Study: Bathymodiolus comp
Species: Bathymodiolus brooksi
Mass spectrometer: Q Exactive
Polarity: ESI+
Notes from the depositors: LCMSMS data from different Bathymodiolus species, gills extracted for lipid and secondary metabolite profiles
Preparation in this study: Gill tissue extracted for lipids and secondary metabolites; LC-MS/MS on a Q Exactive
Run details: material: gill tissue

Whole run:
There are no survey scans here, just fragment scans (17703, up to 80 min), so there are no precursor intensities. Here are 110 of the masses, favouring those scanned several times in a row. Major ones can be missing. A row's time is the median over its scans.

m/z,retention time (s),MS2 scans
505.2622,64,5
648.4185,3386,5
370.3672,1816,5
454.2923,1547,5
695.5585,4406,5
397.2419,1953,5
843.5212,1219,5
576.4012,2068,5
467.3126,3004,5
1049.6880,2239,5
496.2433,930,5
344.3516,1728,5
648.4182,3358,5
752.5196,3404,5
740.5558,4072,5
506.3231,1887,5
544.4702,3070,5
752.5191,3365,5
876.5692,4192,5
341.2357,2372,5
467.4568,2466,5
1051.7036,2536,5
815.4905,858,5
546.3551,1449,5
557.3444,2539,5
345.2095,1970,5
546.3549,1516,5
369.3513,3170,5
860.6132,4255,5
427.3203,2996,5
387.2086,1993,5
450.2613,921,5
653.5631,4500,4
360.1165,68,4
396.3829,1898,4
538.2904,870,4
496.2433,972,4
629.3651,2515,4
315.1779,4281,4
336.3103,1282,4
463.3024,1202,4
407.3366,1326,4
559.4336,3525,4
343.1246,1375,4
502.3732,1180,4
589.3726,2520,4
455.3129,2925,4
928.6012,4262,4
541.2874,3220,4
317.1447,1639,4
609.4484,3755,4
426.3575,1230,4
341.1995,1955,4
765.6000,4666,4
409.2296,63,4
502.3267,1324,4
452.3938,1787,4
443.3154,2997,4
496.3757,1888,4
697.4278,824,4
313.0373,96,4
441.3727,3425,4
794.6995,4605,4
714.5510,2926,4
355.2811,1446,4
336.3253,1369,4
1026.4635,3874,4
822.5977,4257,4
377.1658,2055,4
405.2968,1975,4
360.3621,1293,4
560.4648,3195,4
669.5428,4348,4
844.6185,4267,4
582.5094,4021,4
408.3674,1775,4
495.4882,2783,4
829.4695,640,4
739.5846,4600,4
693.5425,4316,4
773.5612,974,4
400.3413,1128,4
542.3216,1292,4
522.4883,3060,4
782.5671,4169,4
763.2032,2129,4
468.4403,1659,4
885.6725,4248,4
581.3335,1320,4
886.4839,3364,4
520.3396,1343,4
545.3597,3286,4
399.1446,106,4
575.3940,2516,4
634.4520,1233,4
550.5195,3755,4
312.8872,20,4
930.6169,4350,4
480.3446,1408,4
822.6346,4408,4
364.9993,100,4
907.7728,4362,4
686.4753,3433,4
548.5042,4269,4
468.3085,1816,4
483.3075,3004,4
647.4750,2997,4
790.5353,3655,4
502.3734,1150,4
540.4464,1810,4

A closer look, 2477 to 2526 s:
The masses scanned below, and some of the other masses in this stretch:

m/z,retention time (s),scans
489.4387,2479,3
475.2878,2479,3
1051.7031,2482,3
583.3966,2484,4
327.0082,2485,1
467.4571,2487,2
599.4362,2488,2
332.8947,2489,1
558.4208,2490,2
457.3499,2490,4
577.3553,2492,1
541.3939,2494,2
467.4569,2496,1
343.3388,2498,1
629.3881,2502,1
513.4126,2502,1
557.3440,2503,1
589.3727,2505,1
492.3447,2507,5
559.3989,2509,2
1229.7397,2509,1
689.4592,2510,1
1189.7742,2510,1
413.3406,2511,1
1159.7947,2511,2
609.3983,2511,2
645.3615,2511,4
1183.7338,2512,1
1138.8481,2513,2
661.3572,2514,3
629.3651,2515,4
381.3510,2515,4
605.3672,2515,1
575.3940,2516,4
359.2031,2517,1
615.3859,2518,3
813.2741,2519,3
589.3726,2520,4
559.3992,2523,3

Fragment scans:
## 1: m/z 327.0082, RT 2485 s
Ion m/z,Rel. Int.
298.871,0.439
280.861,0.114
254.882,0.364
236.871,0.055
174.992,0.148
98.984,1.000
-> Ion formula probably C9H19Cl3O4P+. Class: Organic phosphoric acids and derivatives.
Possible structures for C9H18Cl3O4P [M+H]+ (probability):
- Tris(1-chloro-2-propyl)phosphate, CC(CCl)OP(=O)(OC(C)CCl)OC(C)CCl 22%
- none of these 78%

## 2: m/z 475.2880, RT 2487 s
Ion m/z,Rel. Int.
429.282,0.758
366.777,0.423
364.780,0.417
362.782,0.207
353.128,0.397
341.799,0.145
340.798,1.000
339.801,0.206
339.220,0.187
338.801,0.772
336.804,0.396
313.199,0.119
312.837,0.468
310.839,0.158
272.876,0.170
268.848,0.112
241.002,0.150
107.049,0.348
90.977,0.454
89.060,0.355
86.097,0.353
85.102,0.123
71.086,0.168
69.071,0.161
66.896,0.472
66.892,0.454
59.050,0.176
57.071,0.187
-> By mass alone: 107.049 C7H7O+, 89.060 C4H9O2+, 86.097 C5H12N+, 85.102 C6H13+, 71.086 C5H11+.

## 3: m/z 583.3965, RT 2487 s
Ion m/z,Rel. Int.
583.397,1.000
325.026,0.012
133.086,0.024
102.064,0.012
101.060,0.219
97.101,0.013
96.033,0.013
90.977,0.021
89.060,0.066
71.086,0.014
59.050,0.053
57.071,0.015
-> C34H56NaO6+; most likely C34H56O6 as [M+Na]+. No structure assigned. Another ion of the same compound would help confirm this.
Fragment ions:
- 57.071 = C4H9+
- 59.050 = C3H7O+
- 71.086 = C5H11+
- 97.101 = C7H13+
- 101.060 = C5H9O2+
- 583.397 = precursor

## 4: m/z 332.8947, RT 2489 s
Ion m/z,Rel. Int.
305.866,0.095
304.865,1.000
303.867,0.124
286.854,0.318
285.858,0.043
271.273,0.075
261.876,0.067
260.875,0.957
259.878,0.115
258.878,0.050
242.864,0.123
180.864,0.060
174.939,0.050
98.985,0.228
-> Reads as inorganic or metal-containing ion.

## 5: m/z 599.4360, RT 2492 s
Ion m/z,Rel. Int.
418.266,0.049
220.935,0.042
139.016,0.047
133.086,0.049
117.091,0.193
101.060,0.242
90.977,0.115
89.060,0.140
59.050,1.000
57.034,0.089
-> Tentatively CC(O)COC(C)COC(C)COC(C)COC(C)COCC(C)OCC(C)OCC(C)OCC(C)OCC(C)O or a related isomer (C30H62O11, [M+H]+). Class: Organooxygen compounds.
Fragment ions:
- 57.034 = C3H5O+
- 59.050 = C3H7O+
- 89.060 = C4H9O2+
- 101.060 = C5H9O2+
- 117.091 = C6H13O2+
- 133.086 = C6H13O3+

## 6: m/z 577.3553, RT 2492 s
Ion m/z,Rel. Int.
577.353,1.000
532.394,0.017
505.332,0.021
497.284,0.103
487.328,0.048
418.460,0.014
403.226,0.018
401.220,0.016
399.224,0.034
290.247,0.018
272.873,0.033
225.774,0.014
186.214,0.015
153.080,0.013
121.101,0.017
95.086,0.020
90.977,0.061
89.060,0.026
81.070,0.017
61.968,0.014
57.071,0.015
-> By mass alone: 95.086 C7H11+, 89.060 C4H9O2+, 81.070 C6H9+, 57.071 C4H9+.

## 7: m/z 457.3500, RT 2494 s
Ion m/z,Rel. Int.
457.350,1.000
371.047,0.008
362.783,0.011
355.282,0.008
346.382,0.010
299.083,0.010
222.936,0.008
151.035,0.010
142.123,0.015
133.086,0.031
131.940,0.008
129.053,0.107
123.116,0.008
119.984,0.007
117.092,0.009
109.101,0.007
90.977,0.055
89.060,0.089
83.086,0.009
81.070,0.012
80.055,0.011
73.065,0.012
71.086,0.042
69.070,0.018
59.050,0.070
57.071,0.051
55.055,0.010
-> By mass alone: 142.123 C8H16NO+, 133.086 C6H13O3+, 117.092 C6H13O2+, 109.101 C8H13+, 89.060 C4H9O2+, 83.086 C6H11+, 81.070 C6H9+, 73.065 C4H9O+, 71.086 C5H11+, 69.070 C5H9+.

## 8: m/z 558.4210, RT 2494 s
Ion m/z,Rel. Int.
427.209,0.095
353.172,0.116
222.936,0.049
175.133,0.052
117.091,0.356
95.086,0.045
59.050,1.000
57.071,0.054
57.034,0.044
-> [M+NH4]+ of C27H56O10; best candidate, uncertain: PPG (9), CC(O)COC(C)COC(C)COC(C)COC(C)COC(C)COC(C)COC(C)COC(C)CO. Class: Organooxygen compounds.
Possible structures for C27H56O10 [M+NH4]+ (probability):
- PPG (9), CC(O)COC(C)COC(C)COC(C)COC(C)COC(C)COC(C)COC(C)COC(C)CO 56%
- none of these 44%
Fragment ions:
- 57.034 = C3H5O+
- 57.071 = C4H9+
- 59.050 = C3H7O+
- 95.086 = C7H11+
- 117.091 = C6H13O2+
- 175.133 = C9H19O3+

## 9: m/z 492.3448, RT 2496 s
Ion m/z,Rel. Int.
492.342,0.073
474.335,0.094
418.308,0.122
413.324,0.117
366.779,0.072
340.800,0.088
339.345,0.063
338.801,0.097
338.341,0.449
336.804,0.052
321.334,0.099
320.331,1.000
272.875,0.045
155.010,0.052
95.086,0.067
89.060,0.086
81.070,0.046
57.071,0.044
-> Composition C25H51NO6P+; not identified further.

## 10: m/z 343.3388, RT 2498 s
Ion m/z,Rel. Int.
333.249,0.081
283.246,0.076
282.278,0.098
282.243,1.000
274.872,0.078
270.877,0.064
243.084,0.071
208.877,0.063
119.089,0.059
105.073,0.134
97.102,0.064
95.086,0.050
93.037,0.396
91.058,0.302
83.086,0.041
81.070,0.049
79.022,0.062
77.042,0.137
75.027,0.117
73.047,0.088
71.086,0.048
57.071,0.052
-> By mass alone: 97.102 C7H13+, 95.086 C7H11+, 57.071 C4H9+.

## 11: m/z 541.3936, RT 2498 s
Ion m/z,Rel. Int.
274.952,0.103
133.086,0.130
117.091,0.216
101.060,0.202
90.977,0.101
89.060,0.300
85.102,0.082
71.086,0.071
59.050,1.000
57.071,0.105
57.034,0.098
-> [M+H]+ of C27H56O10; best candidate, uncertain: PPG (9), CC(O)COC(C)COC(C)COC(C)COC(C)COC(C)COC(C)COC(C)COC(C)CO. Class: Organooxygen compounds.
Possible structures for C27H56O10 [M+H]+ (probability):
- PPG (9), CC(O)COC(C)COC(C)COC(C)COC(C)COC(C)COC(C)COC(C)COC(C)CO 62%
- none of these 38%
Fragment ions:
- 57.034 = C3H5O+
- 57.071 = C4H9+
- 59.050 = C3H7O+
- 71.086 = C5H11+
- 85.102 = C6H13+
- 89.060 = C4H9O2+
- 101.060 = C5H9O2+
- 117.091 = C6H13O2+
- 133.086 = C6H13O3+

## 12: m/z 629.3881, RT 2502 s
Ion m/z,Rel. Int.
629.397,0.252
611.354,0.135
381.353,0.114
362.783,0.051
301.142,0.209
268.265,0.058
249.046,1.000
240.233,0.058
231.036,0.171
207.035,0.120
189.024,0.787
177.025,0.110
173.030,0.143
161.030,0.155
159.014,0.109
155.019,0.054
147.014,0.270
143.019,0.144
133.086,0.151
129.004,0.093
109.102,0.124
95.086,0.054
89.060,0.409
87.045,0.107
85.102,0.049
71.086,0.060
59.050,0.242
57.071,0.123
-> By mass alone: 133.086 C6H13O3+, 109.102 C8H13+, 95.086 C7H11+, 89.060 C4H9O2+, 87.045 C4H7O2+, 71.086 C5H11+.

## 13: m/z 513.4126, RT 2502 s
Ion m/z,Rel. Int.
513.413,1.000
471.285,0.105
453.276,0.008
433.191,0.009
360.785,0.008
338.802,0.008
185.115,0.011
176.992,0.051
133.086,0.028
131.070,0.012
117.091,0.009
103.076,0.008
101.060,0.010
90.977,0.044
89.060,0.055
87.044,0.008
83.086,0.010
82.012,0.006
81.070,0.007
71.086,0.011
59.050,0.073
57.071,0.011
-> By mass alone: 133.086 C6H13O3+, 131.070 C6H11O3+, 117.091 C6H13O2+, 103.076 C5H11O2+, 101.060 C5H9O2+, 89.060 C4H9O2+, 87.044 C4H7O2+, 83.086 C6H11+, 81.070 C6H9+, 71.086 C5H11+.

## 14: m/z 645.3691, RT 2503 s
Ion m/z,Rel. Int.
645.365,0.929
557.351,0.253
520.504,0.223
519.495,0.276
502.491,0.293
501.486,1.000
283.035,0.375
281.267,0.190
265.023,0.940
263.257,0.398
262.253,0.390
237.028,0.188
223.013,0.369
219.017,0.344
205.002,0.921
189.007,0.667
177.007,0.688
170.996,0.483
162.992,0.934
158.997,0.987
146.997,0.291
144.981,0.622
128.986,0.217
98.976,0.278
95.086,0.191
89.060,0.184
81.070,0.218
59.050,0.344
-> By mass alone: 95.086 C7H11+, 89.060 C4H9O2+, 81.070 C6H9+.

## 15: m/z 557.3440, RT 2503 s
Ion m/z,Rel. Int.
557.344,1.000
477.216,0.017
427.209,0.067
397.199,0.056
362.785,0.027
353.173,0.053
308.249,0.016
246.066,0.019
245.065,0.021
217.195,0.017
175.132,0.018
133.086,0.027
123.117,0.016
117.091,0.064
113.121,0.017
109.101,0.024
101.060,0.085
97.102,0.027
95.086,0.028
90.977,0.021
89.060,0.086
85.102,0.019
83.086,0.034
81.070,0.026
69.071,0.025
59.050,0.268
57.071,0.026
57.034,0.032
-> By mass alone: 133.086 C6H13O3+, 123.117 C9H15+, 117.091 C6H13O2+, 109.101 C8H13+, 101.060 C5H9O2+, 97.102 C7H13+, 95.086 C7H11+, 89.060 C4H9O2+, 85.102 C6H13+, 83.086 C6H11+, 81.070 C6H9+, 69.071 C5H9+.

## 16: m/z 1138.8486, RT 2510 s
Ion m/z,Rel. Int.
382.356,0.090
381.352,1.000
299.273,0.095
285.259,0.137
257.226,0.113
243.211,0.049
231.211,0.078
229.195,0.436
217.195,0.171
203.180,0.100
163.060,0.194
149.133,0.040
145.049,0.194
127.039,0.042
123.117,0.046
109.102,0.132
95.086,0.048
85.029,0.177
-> C68H116NO12+; most likely C34H56O6 as [2M+NH4]+. No structure assigned. Class: Steroids and steroid derivatives. Another ion of the same compound would help confirm this.
Fragment ions:
- 85.029 = C4H5O2+
- 95.086 = C7H11+
- 109.102 = C8H13+
- 123.117 = C9H15+
- 127.039 = C6H7O3+
- 145.049 = C6H9O4+
- 149.133 = C11H17+
- 163.060 = C6H11O5+
- 203.180 = C15H23+
- 217.195 = C16H25+
- 229.195 = C17H25+
- 231.211 = C17H27+
- 243.211 = C18H27+
- 257.226 = C19H29+
- 285.259 = C21H33+
- 299.273 = C22H35+
- 381.352 = C28H45+

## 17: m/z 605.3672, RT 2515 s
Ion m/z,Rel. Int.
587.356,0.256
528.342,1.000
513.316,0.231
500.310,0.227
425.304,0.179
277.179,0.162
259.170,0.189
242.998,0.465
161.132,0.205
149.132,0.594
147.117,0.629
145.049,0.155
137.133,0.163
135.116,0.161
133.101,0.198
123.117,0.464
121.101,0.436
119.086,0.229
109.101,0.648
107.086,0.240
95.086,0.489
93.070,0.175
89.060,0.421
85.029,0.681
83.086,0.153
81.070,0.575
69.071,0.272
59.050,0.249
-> Losses from the precursor: C6H12O6 to 425.304. By mass alone: 149.132 C11H17+, 147.117 C11H15+, 137.133 C10H17+, 133.101 C10H13+, 123.117 C9H15+, 121.101 C9H13+, 119.086 C9H11+, 109.101 C8H13+, 107.086 C8H11+, 95.086 C7H11+, 93.070 C7H9+, 89.060 C4H9O2+, 85.029 C4H5O2+, 83.086 C6H11+, 81.070 C6H9+, 69.071 C5H9+, 59.050 C3H7O+.

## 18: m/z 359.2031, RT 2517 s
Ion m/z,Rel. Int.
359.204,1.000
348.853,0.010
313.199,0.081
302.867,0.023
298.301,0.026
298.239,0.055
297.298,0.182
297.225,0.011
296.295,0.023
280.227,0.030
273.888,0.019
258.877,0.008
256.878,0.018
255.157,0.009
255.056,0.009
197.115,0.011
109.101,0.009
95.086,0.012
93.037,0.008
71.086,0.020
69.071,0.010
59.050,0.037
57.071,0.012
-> Losses from the precursor: CH2O2 to 313.199. By mass alone: 109.101 C8H13+, 95.086 C7H11+, 71.086 C5H11+, 69.071 C5H9+.

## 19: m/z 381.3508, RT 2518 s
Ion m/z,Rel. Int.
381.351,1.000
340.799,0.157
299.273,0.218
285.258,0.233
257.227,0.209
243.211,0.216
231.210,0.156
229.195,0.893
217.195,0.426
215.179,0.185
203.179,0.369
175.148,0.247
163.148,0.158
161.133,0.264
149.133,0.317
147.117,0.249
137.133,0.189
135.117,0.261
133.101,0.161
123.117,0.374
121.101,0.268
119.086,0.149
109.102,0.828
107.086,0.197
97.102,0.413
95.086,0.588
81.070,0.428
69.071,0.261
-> Composition C28H45+; not identified further. Class: Steroids and steroid derivatives.
Fragment ions:
- 69.071 = C5H9+
- 81.070 = C6H9+
- 95.086 = C7H11+
- 97.102 = C7H13+
- 107.086 = C8H11+
- 109.102 = C8H13+
- 119.086 = C9H11+
- 121.101 = C9H13+
- 123.117 = C9H15+
- 133.101 = C10H13+
- 135.117 = C10H15+
- 137.133 = C10H17+
- 147.117 = C11H15+
- 149.133 = C11H17+
- 161.133 = C12H17+
- 163.148 = C12H19+
- 175.148 = C13H19+
- 203.179 = C15H23+
- 215.179 = C16H23+
- 217.195 = C16H25+
- 229.195 = C17H25+
- 231.210 = C17H27+
- 243.211 = C18H27+
- 257.227 = C19H29+
- 285.258 = C21H33+ loss of C7H12
- 299.273 = C22H35+ loss of C6H10
- 381.351 = precursor

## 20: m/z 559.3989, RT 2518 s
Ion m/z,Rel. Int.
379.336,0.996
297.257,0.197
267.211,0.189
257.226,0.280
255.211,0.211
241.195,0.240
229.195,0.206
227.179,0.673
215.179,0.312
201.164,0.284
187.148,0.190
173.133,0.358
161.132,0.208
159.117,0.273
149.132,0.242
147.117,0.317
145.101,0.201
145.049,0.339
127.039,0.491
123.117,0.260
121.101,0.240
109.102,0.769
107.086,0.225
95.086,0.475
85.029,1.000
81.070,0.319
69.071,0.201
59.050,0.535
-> Composition C34H55O6+; not identified further. Class: Steroids and steroid derivatives.
Fragment ions:
- 59.050 = C3H7O+
- 69.071 = C5H9+
- 81.070 = C6H9+
- 85.029 = C4H5O2+
- 95.086 = C7H11+
- 107.086 = C8H11+
- 109.102 = C8H13+
- 121.101 = C9H13+
- 123.117 = C9H15+
- 127.039 = C6H7O3+
- 145.049 = C6H9O4+
- 145.101 = C11H13+
- 147.117 = C11H15+
- 149.132 = C11H17+
- 159.117 = C12H15+
- 161.132 = C12H17+
- 173.133 = C13H17+
- 187.148 = C14H19+
- 201.164 = C15H21+
- 227.179 = C17H23+
- 241.195 = C18H25+
- 255.211 = C19H27+
- 267.211 = C20H27+
- 379.336 = C28H43+

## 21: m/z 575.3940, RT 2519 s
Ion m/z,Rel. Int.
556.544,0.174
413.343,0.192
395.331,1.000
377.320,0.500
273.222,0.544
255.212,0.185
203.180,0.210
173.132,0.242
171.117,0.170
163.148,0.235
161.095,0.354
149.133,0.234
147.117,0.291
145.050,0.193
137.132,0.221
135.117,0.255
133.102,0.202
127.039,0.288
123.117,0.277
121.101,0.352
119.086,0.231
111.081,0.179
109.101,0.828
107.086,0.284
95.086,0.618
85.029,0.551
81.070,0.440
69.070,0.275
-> C34H55O7+; most likely C34H54O7 as [M+H]+. No structure assigned.
Fragment ions:
- 69.070 = C5H9+
- 81.070 = C6H9+
- 85.029 = C4H5O2+
- 95.086 = C7H11+
- 107.086 = C8H11+
- 109.101 = C8H13+
- 111.081 = C7H11O+
- 119.086 = C9H11+
- 121.101 = C9H13+
- 123.117 = C9H15+
- 127.039 = C6H7O3+
- 133.102 = C10H13+
- 135.117 = C10H15+
- 137.132 = C10H17+
- 145.050 = C6H9O4+
- 147.117 = C11H15+
- 149.133 = C11H17+
- 163.148 = C12H19+
- 171.117 = C13H15+
- 173.132 = C13H17+
- 203.180 = C15H23+
- 255.212 = C19H27+
- 273.222 = C19H29O+
- 395.331 = C28H43O+
- 413.343 = C28H45O2+

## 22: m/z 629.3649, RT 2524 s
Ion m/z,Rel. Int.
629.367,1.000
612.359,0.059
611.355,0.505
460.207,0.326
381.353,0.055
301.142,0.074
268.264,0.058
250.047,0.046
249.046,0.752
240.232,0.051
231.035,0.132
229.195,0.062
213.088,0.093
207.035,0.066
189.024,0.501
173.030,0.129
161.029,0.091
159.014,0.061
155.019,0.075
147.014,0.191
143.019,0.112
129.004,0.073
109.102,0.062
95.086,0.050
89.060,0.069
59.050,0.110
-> Losses from the precursor: H2O to 611.355. By mass alone: 109.102 C8H13+, 95.086 C7H11+, 89.060 C4H9O2+.

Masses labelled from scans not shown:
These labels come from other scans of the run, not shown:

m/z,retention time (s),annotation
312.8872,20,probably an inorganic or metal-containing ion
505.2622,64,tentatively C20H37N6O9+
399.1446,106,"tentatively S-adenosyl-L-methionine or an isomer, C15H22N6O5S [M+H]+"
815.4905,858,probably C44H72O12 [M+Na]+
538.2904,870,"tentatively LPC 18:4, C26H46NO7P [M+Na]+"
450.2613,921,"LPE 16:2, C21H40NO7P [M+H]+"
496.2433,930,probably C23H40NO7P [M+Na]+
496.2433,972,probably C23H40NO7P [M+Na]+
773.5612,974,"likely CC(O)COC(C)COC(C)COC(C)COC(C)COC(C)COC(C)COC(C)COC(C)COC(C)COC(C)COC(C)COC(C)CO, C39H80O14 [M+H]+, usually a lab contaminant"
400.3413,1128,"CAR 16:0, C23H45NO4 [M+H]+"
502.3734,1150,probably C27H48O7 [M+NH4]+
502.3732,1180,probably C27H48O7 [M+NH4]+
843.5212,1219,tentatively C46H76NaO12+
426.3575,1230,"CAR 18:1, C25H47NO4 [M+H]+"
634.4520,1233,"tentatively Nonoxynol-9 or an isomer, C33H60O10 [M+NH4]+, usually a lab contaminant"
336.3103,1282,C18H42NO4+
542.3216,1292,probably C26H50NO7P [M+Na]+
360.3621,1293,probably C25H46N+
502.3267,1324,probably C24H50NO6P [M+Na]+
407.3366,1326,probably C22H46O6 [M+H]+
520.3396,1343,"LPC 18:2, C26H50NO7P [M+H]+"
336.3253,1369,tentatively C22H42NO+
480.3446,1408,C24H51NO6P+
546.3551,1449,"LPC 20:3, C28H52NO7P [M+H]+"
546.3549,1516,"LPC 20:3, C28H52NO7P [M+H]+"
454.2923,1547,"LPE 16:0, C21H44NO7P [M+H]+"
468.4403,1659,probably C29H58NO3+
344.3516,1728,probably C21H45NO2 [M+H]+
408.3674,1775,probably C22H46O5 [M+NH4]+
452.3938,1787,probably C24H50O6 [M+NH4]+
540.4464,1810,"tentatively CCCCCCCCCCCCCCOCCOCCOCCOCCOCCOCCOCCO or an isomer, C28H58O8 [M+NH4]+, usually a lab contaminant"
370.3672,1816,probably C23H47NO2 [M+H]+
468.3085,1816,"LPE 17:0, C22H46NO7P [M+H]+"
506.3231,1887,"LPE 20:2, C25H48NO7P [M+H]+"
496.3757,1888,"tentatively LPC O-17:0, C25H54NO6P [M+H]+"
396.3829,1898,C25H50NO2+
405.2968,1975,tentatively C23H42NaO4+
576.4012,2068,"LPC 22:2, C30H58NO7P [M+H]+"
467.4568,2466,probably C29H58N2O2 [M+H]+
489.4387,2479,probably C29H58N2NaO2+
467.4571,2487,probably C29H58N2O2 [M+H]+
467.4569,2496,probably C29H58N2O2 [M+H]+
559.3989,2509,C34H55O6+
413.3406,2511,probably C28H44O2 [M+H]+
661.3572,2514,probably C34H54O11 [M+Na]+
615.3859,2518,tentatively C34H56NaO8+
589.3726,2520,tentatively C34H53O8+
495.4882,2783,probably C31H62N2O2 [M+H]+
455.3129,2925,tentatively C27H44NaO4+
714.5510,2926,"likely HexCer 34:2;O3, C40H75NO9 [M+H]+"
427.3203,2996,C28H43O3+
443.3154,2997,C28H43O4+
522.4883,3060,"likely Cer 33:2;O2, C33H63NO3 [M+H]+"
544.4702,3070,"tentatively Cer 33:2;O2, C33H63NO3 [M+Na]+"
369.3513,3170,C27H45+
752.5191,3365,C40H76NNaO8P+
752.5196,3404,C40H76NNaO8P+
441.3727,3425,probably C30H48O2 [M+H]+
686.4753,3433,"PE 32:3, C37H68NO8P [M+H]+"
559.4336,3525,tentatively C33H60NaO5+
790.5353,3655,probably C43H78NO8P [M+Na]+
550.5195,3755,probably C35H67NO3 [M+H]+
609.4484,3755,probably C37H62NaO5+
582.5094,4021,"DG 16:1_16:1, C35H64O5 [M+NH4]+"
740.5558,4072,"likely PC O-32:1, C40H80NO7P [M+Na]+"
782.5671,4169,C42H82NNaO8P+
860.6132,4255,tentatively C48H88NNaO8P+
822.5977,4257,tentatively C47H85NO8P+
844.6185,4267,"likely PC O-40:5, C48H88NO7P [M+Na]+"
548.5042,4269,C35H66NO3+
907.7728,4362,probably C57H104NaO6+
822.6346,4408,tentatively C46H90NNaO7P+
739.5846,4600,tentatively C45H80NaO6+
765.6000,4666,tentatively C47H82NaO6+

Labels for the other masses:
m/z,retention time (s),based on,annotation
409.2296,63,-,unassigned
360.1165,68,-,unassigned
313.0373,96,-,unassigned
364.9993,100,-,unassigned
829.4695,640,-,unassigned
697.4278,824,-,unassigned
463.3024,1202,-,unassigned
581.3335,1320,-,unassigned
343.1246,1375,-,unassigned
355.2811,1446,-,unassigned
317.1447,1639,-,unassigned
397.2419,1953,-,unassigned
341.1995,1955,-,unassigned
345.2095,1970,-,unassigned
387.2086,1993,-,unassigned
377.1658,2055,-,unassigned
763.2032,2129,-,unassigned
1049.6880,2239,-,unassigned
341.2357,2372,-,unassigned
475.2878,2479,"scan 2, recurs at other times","unassigned (perhaps background, or a peak's tail)"
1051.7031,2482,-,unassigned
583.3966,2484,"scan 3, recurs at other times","probably C34H56O6 [M+Na]+ (perhaps background, or a peak's tail)"
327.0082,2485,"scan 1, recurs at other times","tentatively C9H19Cl3O4P+ (perhaps background, or a peak's tail)"
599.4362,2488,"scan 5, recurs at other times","tentatively CC(O)COC(C)COC(C)COC(C)COC(C)COCC(C)OCC(C)OCC(C)OCC(C)OCC(C)O or an isomer, C30H62O11 [M+H]+, usually a lab contaminant (perhaps background, or a peak's tail)"
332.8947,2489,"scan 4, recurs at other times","probably an inorganic or metal-containing ion (perhaps background, or a peak's tail)"
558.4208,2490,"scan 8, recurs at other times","tentatively PPG (9), C27H56O10 [M+NH4]+, usually a lab contaminant (perhaps background, or a peak's tail)"
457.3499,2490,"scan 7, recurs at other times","unassigned (perhaps background, or a peak's tail)"
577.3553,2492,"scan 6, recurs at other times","unassigned (perhaps background, or a peak's tail)"
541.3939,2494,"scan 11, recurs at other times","tentatively PPG (9), C27H56O10 [M+H]+, usually a lab contaminant (perhaps background, or a peak's tail)"
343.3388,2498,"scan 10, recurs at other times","unassigned (perhaps background, or a peak's tail)"
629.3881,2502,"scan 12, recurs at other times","unassigned (perhaps background, or a peak's tail)"
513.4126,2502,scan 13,unassigned
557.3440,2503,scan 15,unassigned
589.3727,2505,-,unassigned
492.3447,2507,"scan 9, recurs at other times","probably C25H51NO6P+ (perhaps background, or a peak's tail)"
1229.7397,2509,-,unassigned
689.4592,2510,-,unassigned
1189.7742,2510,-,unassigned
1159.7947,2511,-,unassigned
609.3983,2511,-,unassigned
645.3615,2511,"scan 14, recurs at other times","unassigned (perhaps background, or a peak's tail)"
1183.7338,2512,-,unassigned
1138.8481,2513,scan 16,probably C34H56O6 [2M+NH4]+
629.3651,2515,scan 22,unassigned
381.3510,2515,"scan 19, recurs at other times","C28H45+ (perhaps background, or a peak's tail)"
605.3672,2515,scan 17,unassigned
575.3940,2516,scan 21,probably C34H54O7 [M+H]+
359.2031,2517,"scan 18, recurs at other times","unassigned (perhaps background, or a peak's tail)"
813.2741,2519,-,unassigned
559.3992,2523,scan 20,C34H55O6+
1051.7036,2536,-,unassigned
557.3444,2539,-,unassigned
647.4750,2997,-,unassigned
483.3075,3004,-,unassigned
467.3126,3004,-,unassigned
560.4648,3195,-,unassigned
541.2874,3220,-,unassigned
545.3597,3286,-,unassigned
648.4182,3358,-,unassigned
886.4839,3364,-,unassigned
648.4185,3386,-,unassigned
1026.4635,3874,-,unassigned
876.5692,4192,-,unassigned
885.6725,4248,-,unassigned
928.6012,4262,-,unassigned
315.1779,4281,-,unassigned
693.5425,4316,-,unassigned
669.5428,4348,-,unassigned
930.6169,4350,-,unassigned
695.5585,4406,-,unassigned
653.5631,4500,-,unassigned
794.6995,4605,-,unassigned